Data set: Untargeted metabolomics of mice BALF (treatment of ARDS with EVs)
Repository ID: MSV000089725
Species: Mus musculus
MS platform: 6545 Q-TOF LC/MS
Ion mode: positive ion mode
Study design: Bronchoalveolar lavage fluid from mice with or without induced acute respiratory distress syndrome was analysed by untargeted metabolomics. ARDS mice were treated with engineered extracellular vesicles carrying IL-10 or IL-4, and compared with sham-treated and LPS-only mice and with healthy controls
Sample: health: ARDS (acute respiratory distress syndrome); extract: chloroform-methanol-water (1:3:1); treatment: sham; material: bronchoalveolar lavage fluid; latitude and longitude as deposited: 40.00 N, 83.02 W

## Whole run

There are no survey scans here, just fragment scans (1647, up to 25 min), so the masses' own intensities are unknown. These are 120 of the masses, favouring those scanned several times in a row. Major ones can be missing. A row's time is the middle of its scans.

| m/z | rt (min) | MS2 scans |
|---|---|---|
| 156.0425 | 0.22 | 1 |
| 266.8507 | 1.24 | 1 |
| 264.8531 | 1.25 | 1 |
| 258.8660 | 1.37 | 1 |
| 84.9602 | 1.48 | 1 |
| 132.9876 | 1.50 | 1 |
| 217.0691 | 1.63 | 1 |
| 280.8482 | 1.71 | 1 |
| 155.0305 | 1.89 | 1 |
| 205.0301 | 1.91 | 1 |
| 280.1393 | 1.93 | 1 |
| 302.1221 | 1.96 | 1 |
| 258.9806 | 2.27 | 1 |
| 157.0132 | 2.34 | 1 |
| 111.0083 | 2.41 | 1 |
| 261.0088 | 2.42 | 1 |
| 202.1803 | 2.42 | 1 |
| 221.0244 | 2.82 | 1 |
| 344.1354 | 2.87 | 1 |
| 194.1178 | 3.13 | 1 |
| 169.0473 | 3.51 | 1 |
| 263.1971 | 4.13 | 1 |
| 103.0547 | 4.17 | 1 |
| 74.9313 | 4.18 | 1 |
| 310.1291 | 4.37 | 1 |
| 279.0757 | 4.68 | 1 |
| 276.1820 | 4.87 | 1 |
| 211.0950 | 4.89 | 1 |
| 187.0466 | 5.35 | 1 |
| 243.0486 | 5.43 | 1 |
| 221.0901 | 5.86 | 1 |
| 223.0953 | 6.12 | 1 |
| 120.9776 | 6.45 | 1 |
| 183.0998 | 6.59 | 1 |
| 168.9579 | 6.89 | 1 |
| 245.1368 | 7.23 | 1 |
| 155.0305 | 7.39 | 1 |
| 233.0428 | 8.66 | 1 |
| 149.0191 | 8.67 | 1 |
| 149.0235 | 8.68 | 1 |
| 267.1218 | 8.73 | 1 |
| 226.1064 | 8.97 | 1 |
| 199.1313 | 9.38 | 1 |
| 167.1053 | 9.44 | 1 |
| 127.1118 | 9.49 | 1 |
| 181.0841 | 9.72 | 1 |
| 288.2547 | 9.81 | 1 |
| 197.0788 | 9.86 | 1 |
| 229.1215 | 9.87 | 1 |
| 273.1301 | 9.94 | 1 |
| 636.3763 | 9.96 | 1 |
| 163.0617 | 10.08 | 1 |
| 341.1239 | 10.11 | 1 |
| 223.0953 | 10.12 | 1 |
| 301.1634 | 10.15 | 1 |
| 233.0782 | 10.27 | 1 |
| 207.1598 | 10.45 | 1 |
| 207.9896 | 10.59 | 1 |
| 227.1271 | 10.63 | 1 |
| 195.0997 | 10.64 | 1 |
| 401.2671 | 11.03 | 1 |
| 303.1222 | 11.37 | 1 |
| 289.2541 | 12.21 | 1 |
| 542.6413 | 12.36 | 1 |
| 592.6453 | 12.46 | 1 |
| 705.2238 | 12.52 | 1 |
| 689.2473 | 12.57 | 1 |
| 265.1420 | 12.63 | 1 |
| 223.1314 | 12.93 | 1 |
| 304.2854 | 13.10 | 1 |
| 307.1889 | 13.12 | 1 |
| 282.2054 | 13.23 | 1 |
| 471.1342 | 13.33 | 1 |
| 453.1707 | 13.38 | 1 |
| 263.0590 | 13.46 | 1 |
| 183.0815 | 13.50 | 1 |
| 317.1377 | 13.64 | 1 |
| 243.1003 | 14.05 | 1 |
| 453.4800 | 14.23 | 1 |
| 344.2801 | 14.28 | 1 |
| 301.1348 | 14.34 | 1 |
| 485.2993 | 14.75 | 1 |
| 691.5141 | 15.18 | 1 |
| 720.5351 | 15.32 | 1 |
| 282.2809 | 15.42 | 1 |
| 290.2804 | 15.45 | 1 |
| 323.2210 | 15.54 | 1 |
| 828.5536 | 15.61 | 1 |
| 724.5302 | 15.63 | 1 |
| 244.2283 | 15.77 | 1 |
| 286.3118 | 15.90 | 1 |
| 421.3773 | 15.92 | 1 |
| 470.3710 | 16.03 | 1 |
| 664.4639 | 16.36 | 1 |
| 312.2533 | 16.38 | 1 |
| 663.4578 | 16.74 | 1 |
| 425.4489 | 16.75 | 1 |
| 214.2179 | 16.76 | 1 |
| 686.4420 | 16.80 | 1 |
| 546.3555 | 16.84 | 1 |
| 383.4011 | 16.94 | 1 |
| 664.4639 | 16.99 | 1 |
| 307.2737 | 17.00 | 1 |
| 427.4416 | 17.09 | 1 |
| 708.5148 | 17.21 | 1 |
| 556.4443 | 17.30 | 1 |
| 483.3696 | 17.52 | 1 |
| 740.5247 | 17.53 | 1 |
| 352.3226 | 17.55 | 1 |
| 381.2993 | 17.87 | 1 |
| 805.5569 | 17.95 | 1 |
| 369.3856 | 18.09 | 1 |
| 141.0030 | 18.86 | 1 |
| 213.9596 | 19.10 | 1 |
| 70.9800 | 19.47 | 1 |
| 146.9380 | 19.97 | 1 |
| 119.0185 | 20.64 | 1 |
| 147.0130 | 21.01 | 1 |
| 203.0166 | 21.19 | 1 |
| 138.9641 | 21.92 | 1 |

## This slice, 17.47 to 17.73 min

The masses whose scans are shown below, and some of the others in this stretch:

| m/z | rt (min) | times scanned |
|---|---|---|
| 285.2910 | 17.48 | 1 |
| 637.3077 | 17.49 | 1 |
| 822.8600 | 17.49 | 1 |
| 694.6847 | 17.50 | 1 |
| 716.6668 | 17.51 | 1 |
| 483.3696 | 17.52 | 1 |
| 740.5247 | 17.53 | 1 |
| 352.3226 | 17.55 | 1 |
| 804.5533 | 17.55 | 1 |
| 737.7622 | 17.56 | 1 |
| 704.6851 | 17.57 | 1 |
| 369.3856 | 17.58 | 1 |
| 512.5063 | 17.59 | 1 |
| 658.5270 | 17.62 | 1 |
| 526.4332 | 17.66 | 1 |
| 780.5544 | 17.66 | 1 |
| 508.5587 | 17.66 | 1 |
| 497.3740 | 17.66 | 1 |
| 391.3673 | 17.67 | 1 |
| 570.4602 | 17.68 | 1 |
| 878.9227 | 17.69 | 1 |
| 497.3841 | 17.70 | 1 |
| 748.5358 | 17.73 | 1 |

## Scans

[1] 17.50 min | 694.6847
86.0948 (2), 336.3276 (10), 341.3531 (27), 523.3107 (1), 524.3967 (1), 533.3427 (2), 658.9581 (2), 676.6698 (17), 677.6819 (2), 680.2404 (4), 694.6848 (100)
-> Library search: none. Ranked ion formulas (unconfirmed): C43H88N3O3+ 0.50. The first would be C43H87N3O3 as [M+H]+. If C43H88N3O3+: assigned product ions: 676.6698 C43H86N3O2+, 341.3531 C21H45N2O+, 336.3276 C22H42NO+.

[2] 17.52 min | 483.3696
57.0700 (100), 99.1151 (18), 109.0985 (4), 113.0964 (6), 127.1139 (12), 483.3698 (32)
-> Ion formula probably C28H51O6+. May be an in-source fragment.
Peak assignments:
- 483.3698 C28H51O6+ (precursor)
- 113.0964 C7H13O+
- 57.0700 C4H9+

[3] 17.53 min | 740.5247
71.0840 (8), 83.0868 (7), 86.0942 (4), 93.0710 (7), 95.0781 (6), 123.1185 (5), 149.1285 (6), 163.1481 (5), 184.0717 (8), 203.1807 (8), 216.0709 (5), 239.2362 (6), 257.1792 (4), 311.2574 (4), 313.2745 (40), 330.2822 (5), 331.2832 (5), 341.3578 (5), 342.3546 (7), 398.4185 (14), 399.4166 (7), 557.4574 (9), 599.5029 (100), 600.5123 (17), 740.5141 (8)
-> The ion is C41H75NO8P+. Likely class: Glycerophospholipids.
Peak assignments:
- 600.5123 C35H71NO4P+ (loss of C6H4O4)
- 599.5029 C39H67O4+ (loss of C2H8NO4P)
- 557.4574 C36H61O4+ (loss of C5H14NO4P)
- 331.2832 C19H39O4+
- 313.2745 C19H37O3+
- 311.2574 C19H35O3+
- 239.2362 C16H31O+
- 203.1807 C15H23+
- 163.1481 C12H19+
- 93.0710 C7H9+

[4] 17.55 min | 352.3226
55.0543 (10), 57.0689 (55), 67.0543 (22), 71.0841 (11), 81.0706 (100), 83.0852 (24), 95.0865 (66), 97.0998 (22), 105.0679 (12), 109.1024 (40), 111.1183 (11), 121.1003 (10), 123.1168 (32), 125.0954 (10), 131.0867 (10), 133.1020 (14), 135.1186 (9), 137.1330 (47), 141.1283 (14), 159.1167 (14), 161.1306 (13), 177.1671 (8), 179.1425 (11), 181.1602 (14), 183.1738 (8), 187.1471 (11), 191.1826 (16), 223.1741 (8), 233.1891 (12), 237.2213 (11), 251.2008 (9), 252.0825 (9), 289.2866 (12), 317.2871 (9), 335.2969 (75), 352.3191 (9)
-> Ion C22H42NO2+, likely [M+NH4]+ of C22H38O2; structure open.
Peak assignments:
- 352.3191 C22H42NO2+ (precursor)
- 335.2969 C22H39O2+ (loss of NH3)
- 251.2008 C16H27O2+ (loss of C6H15N)
- 237.2213 C16H29O+ (loss of C6H13NO)
- 183.1738 C12H23O+ (loss of C10H19NO)
- 179.1425 C12H19O+ (loss of C10H23NO)
- 159.1167 C12H15+
- 141.1283 C9H17O+
- 137.1330 C10H17+
- 133.1020 C10H13+
- 131.0867 C10H11+
- 125.0954 C8H13O+
- 123.1168 C9H15+
- 95.0865 C7H11+
- 83.0852 C6H11+
- 81.0706 C6H9+
- 67.0543 C5H7+
- 55.0543 C4H7+

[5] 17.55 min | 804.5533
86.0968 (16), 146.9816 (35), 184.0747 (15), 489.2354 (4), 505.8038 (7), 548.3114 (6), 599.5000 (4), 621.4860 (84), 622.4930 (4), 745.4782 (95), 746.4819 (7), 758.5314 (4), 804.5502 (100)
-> Ion C44H80NNaO8P+, likely [M+Na]+ of C44H80NO8P; structure open. Likely class: Glycerophospholipids.
Peak assignments:
- 804.5502 C44H80NNaO8P+ (precursor)
- 745.4782 C41H71NaO8P+ (loss of C3H9N)
- 622.4930 C35H70NNaO4P+ (loss of C9H10O4)
- 599.5000 C37H68NaO4+
- 548.3114 C28H48NNaO6P+
- 184.0747 C5H15NO4P+
- 146.9816 C2H5NaO4P+
- 86.0968 C5H12N+

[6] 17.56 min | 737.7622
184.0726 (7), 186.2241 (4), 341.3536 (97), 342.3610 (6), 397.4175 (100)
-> Ion formula probably C46H97N4O2+. This scan alone may not settle the call.
Peak assignments:
- 397.4175 C25H53N2O+
- 341.3536 C21H45N2O+

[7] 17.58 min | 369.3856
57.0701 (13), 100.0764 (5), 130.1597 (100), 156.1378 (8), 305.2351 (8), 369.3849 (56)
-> Ion C23H49N2O+, likely [M+H]+ of C23H48N2O; structure open. Likely class: Organic carbonic acids and derivatives.
Peak assignments:
- 369.3849 C23H49N2O+ (precursor)
- 156.1378 C9H18NO+
- 130.1597 C8H20N+
- 100.0764 C5H10NO+
- 57.0701 C4H9+
Structure candidates for C23H48N2O [M+H]+, most likely first:
- CCCCCCCCCCCCCCNC(=O)N(CCCC)CCCC (in silico) 14%
- something else 86%

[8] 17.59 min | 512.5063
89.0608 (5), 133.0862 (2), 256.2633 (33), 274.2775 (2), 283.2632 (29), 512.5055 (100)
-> The ion is C32H66NO3+.
Peak assignments:
- 512.5055 C32H66NO3+ (precursor)
- 283.2632 C18H35O2+
- 256.2633 C16H34NO+

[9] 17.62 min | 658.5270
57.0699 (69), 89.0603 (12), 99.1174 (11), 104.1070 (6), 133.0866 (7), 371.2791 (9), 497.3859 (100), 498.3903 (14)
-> [M+NH4]+ of C37H68O8; a weak lead is CCCCC(CC)C(=O)OCC(COC(=O)C(CC)CCCC)(COC(=O)C(CC)CCCC)COC(=O)C(CC)CCCC or something close to it. Likely class: Carboxylic acids and derivatives.
Peak assignments:
- 497.3859 C29H53O6+ (loss of C8H19NO2)
- 371.2791 C21H39O5+
- 99.1174 C7H15+
- 57.0699 C4H9+
Structure candidates for C37H68O8 [M+NH4]+, most likely first:
- CCCCC(CC)C(=O)OCC(COC(=O)C(CC)CCCC)(COC(=O)C(CC)CCCC)COC(=O)C(CC)CCCC 25%
- CCCC(CCC)C(=O)OCC(COC(=O)C(CCC)CCC)(COC(=O)C(CCC)CCC)COC(=O)C(CCC)CCC 13%
- CC(C)C(C(=O)OCC(COC(=O)C(C(C)C)C(C)C)(COC(=O)C(C(C)C)C(C)C)COC(=O)C(C(C)C)C(C)C)C(C)C 5%
- [3-octanoyloxy-2,2-bis(octanoyloxymethyl)propyl] octanoate, CCCCCCCC(=O)OCC(COC(=O)CCCCCCC)(COC(=O)CCCCCCC)COC(=O)CCCCCCC 4%
- something else 53%

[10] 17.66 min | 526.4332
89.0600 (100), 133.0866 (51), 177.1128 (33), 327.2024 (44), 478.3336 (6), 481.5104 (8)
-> Ion C27H60NO8+, likely [M+NH4]+ of C27H56O8; structure open. Likely class: Organooxygen compounds.
Peak assignments:
- 327.2024 C14H31O8+ (loss of C13H29N)
Structure candidates for C27H56O8 [M+NH4]+, most likely first:
- CCCCCCCCCCCCCOCCOCCOCCOCCOCCOCCOCCO 19%
- CCCCCCCCCCCC(C)OCCOCCOCCOCCOCCOCCOCCO (in silico) 10%
- something else 71%

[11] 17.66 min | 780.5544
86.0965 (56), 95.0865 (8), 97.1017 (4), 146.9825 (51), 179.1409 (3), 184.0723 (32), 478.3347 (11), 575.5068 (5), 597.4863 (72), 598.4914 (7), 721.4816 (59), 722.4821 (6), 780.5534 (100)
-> Ion C42H80NNaO8P+, likely [M+Na]+ of C42H80NO8P; structure open. Likely class: Glycerophospholipids.
Peak assignments:
- 780.5534 C42H80NNaO8P+ (precursor)
- 721.4816 C39H71NaO8P+ (loss of C3H9N)
- 179.1409 C10H20NaO+
- 146.9825 C2H5NaO4P+
- 97.1017 C7H13+
- 95.0865 C7H11+
- 86.0965 C5H12N+

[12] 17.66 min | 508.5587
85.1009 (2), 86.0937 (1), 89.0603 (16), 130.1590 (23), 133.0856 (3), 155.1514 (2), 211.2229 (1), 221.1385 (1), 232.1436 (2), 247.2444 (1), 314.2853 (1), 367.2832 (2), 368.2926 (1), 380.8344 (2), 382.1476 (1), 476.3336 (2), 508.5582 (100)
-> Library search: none. No formula scored well.

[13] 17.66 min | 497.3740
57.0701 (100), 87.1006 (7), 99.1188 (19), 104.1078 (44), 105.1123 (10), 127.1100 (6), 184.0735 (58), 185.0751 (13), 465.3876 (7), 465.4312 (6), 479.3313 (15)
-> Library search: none. No formula scored well.

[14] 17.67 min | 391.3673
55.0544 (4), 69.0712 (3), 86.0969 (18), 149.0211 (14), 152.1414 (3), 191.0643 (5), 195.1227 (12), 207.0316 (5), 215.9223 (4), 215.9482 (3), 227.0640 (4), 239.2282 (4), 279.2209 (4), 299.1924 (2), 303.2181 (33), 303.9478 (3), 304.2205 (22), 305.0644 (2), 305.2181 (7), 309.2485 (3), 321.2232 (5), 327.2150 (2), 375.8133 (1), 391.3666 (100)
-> The ion is C23H48N2NaO+. Another ion of the same compound would help confirm this.

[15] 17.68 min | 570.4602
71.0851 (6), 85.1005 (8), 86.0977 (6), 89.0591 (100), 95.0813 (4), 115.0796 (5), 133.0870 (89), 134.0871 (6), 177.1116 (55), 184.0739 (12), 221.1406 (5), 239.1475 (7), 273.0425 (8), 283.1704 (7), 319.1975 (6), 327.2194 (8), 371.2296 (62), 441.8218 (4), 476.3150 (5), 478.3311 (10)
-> Ion C29H64NO9+, likely [M+NH4]+ of C29H60O9; structure open. Likely class: Organooxygen compounds.
Peak assignments:
- 371.2296 C16H35O9+ (loss of C13H29N)
- 177.1116 C8H17O4+
- 133.0870 C6H13O3+
- 89.0591 C4H9O2+
- 85.1005 C6H13+
- 71.0851 C5H11+
Structure candidates for C29H60O9 [M+NH4]+, most likely first:
- CCCCCCCCCCCC(C)OCCOCCOCCOCCOCCOCCOCCOCCO 26%
- CCCCCCCCCCCCCOCCOCCOCCOCCOCCOCCOCCOCCO 14%
- CCCCCCCCCCC(CC)OCCOCCOCCOCCOCCOCCOCCOCCO (in silico) 4%
- CCCCCCC(CCCCCC)OCCOCCOCCOCCOCCOCCOCCOCCO (in silico) 3%
- something else 53%

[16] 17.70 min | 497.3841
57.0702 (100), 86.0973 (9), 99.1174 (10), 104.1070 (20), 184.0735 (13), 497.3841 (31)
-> Ion formula probably C29H53O6+. May be an in-source fragment.
Peak assignments:
- 497.3841 C29H53O6+ (precursor)
- 99.1174 C7H15+
- 57.0702 C4H9+

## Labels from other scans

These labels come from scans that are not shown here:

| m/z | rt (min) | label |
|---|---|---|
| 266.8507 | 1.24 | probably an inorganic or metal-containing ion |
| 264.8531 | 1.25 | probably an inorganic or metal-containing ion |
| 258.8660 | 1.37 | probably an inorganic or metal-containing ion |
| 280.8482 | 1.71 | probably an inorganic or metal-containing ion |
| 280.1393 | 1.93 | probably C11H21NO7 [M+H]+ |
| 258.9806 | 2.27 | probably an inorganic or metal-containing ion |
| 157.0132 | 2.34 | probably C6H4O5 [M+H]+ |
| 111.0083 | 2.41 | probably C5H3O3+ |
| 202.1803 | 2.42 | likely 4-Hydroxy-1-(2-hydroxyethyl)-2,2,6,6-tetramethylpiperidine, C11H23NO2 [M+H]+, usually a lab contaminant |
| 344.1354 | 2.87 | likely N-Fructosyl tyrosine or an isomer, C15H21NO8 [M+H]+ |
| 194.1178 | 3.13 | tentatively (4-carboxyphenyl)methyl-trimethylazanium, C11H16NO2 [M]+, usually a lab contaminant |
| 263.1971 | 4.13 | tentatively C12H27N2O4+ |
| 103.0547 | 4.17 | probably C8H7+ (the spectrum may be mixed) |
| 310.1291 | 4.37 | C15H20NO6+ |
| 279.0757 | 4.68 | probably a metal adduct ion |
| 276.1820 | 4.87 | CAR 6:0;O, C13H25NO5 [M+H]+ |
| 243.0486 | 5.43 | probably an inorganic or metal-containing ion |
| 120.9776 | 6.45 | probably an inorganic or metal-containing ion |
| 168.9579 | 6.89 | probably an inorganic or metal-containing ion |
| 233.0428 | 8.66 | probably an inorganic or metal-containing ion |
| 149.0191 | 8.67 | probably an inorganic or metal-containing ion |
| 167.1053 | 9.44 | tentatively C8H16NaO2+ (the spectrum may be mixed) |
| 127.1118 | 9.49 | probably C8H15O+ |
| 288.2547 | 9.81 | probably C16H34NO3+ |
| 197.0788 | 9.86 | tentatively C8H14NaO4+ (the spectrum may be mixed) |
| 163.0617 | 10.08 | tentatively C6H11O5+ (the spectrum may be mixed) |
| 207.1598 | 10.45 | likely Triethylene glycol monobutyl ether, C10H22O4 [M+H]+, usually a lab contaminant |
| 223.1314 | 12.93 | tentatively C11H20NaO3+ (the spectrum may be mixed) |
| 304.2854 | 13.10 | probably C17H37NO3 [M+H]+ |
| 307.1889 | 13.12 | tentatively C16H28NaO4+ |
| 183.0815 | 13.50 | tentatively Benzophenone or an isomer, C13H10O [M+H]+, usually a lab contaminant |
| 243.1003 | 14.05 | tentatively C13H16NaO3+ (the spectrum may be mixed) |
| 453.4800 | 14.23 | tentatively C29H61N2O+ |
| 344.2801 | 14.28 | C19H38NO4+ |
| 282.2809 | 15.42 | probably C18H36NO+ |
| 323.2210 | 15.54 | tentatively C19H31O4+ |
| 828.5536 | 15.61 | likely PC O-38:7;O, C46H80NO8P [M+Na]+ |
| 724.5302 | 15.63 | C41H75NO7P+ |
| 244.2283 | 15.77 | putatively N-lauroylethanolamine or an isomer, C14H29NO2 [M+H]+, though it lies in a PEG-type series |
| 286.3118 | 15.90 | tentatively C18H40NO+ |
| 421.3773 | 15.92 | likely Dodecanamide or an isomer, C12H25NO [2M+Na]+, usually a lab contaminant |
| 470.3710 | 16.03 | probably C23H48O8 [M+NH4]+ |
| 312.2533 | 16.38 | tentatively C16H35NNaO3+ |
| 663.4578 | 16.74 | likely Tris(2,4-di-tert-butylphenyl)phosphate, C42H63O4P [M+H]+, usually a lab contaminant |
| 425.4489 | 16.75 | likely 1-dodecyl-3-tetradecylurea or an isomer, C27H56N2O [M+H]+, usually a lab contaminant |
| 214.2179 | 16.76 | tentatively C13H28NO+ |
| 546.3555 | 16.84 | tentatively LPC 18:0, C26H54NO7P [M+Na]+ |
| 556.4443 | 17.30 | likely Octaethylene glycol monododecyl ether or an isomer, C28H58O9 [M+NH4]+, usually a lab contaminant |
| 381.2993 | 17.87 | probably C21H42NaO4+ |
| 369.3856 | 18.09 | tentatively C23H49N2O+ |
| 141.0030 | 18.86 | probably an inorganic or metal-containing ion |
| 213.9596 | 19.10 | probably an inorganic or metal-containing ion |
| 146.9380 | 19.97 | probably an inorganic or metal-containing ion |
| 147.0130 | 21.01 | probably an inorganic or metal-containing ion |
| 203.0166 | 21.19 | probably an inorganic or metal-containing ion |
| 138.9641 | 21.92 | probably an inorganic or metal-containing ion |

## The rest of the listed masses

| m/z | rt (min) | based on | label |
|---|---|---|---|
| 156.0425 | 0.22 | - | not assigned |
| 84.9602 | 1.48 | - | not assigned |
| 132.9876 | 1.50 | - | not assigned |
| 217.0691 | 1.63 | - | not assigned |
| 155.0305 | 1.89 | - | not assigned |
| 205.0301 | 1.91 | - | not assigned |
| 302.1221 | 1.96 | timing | probably [M+Na]+ of the molecule that gives 280.1393 (C11H21NO7) |
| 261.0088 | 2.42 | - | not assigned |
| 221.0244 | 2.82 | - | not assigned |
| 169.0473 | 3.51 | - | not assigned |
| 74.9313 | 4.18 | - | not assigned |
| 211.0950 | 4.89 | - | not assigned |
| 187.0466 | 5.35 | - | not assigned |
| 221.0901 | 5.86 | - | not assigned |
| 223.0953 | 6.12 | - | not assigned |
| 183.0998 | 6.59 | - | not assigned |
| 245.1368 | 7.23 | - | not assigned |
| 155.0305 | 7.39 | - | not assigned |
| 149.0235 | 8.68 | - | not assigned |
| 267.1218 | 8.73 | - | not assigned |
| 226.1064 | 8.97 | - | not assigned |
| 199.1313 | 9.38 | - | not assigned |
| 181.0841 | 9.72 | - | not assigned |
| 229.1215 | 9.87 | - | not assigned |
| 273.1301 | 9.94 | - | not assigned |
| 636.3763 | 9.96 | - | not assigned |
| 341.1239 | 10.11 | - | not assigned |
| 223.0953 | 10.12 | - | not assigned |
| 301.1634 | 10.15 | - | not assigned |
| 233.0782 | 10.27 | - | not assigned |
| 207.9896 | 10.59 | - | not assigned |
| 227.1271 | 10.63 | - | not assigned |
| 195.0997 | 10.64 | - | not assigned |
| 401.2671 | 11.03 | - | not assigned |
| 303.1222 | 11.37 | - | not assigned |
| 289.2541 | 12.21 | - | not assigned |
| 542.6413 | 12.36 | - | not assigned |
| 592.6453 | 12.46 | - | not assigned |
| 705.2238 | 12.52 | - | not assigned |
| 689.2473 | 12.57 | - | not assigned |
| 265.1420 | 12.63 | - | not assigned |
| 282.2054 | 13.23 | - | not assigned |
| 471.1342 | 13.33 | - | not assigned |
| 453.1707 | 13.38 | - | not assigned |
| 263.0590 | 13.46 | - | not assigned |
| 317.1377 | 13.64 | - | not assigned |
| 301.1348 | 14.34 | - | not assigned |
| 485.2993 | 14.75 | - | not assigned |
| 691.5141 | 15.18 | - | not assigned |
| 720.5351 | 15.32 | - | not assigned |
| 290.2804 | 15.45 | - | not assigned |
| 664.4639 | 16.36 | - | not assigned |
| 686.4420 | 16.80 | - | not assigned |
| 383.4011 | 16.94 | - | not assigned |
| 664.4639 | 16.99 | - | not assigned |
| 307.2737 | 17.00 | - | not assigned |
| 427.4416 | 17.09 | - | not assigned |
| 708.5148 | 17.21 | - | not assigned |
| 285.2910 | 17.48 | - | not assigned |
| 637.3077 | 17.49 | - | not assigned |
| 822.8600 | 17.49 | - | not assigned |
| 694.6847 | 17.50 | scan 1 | not assigned |
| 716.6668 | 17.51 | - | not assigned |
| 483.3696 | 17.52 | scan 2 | tentatively C28H51O6+ |
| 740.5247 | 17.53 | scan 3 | C41H75NO8P+ |
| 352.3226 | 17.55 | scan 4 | probably C22H38O2 [M+NH4]+ |
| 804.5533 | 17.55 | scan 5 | probably C44H80NO8P [M+Na]+ |
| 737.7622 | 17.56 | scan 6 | tentatively C46H97N4O2+ |
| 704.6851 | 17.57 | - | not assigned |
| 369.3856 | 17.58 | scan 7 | probably C23H48N2O [M+H]+ |
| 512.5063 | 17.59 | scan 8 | C32H66NO3+ |
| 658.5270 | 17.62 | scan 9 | tentatively CCCCC(CC)C(=O)OCC(COC(=O)C(CC)CCCC)(COC(=O)C(CC)CCCC)COC(=O)C(CC)CCCC or an isomer, C37H68O8 [M+NH4]+, usually a lab contaminant |
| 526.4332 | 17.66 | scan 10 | probably C27H56O8 [M+NH4]+ |
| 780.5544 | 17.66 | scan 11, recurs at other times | probably C42H80NO8P [M+Na]+ (perhaps background, or a peak's tail) |
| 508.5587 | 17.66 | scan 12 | not assigned |
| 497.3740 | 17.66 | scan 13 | not assigned |
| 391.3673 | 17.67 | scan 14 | probably C23H48N2NaO+ |
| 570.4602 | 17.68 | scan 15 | probably C29H60O9 [M+NH4]+ |
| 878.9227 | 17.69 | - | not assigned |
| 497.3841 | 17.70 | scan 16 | tentatively C29H53O6+ |
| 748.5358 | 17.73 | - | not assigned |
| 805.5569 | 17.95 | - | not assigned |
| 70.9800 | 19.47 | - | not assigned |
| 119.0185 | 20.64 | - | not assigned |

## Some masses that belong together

- At 1.93 min, 2 masses probably come from one molecule, C11H21NO7: 280.1393 [M+H]+ and 302.1221 [M+Na]+.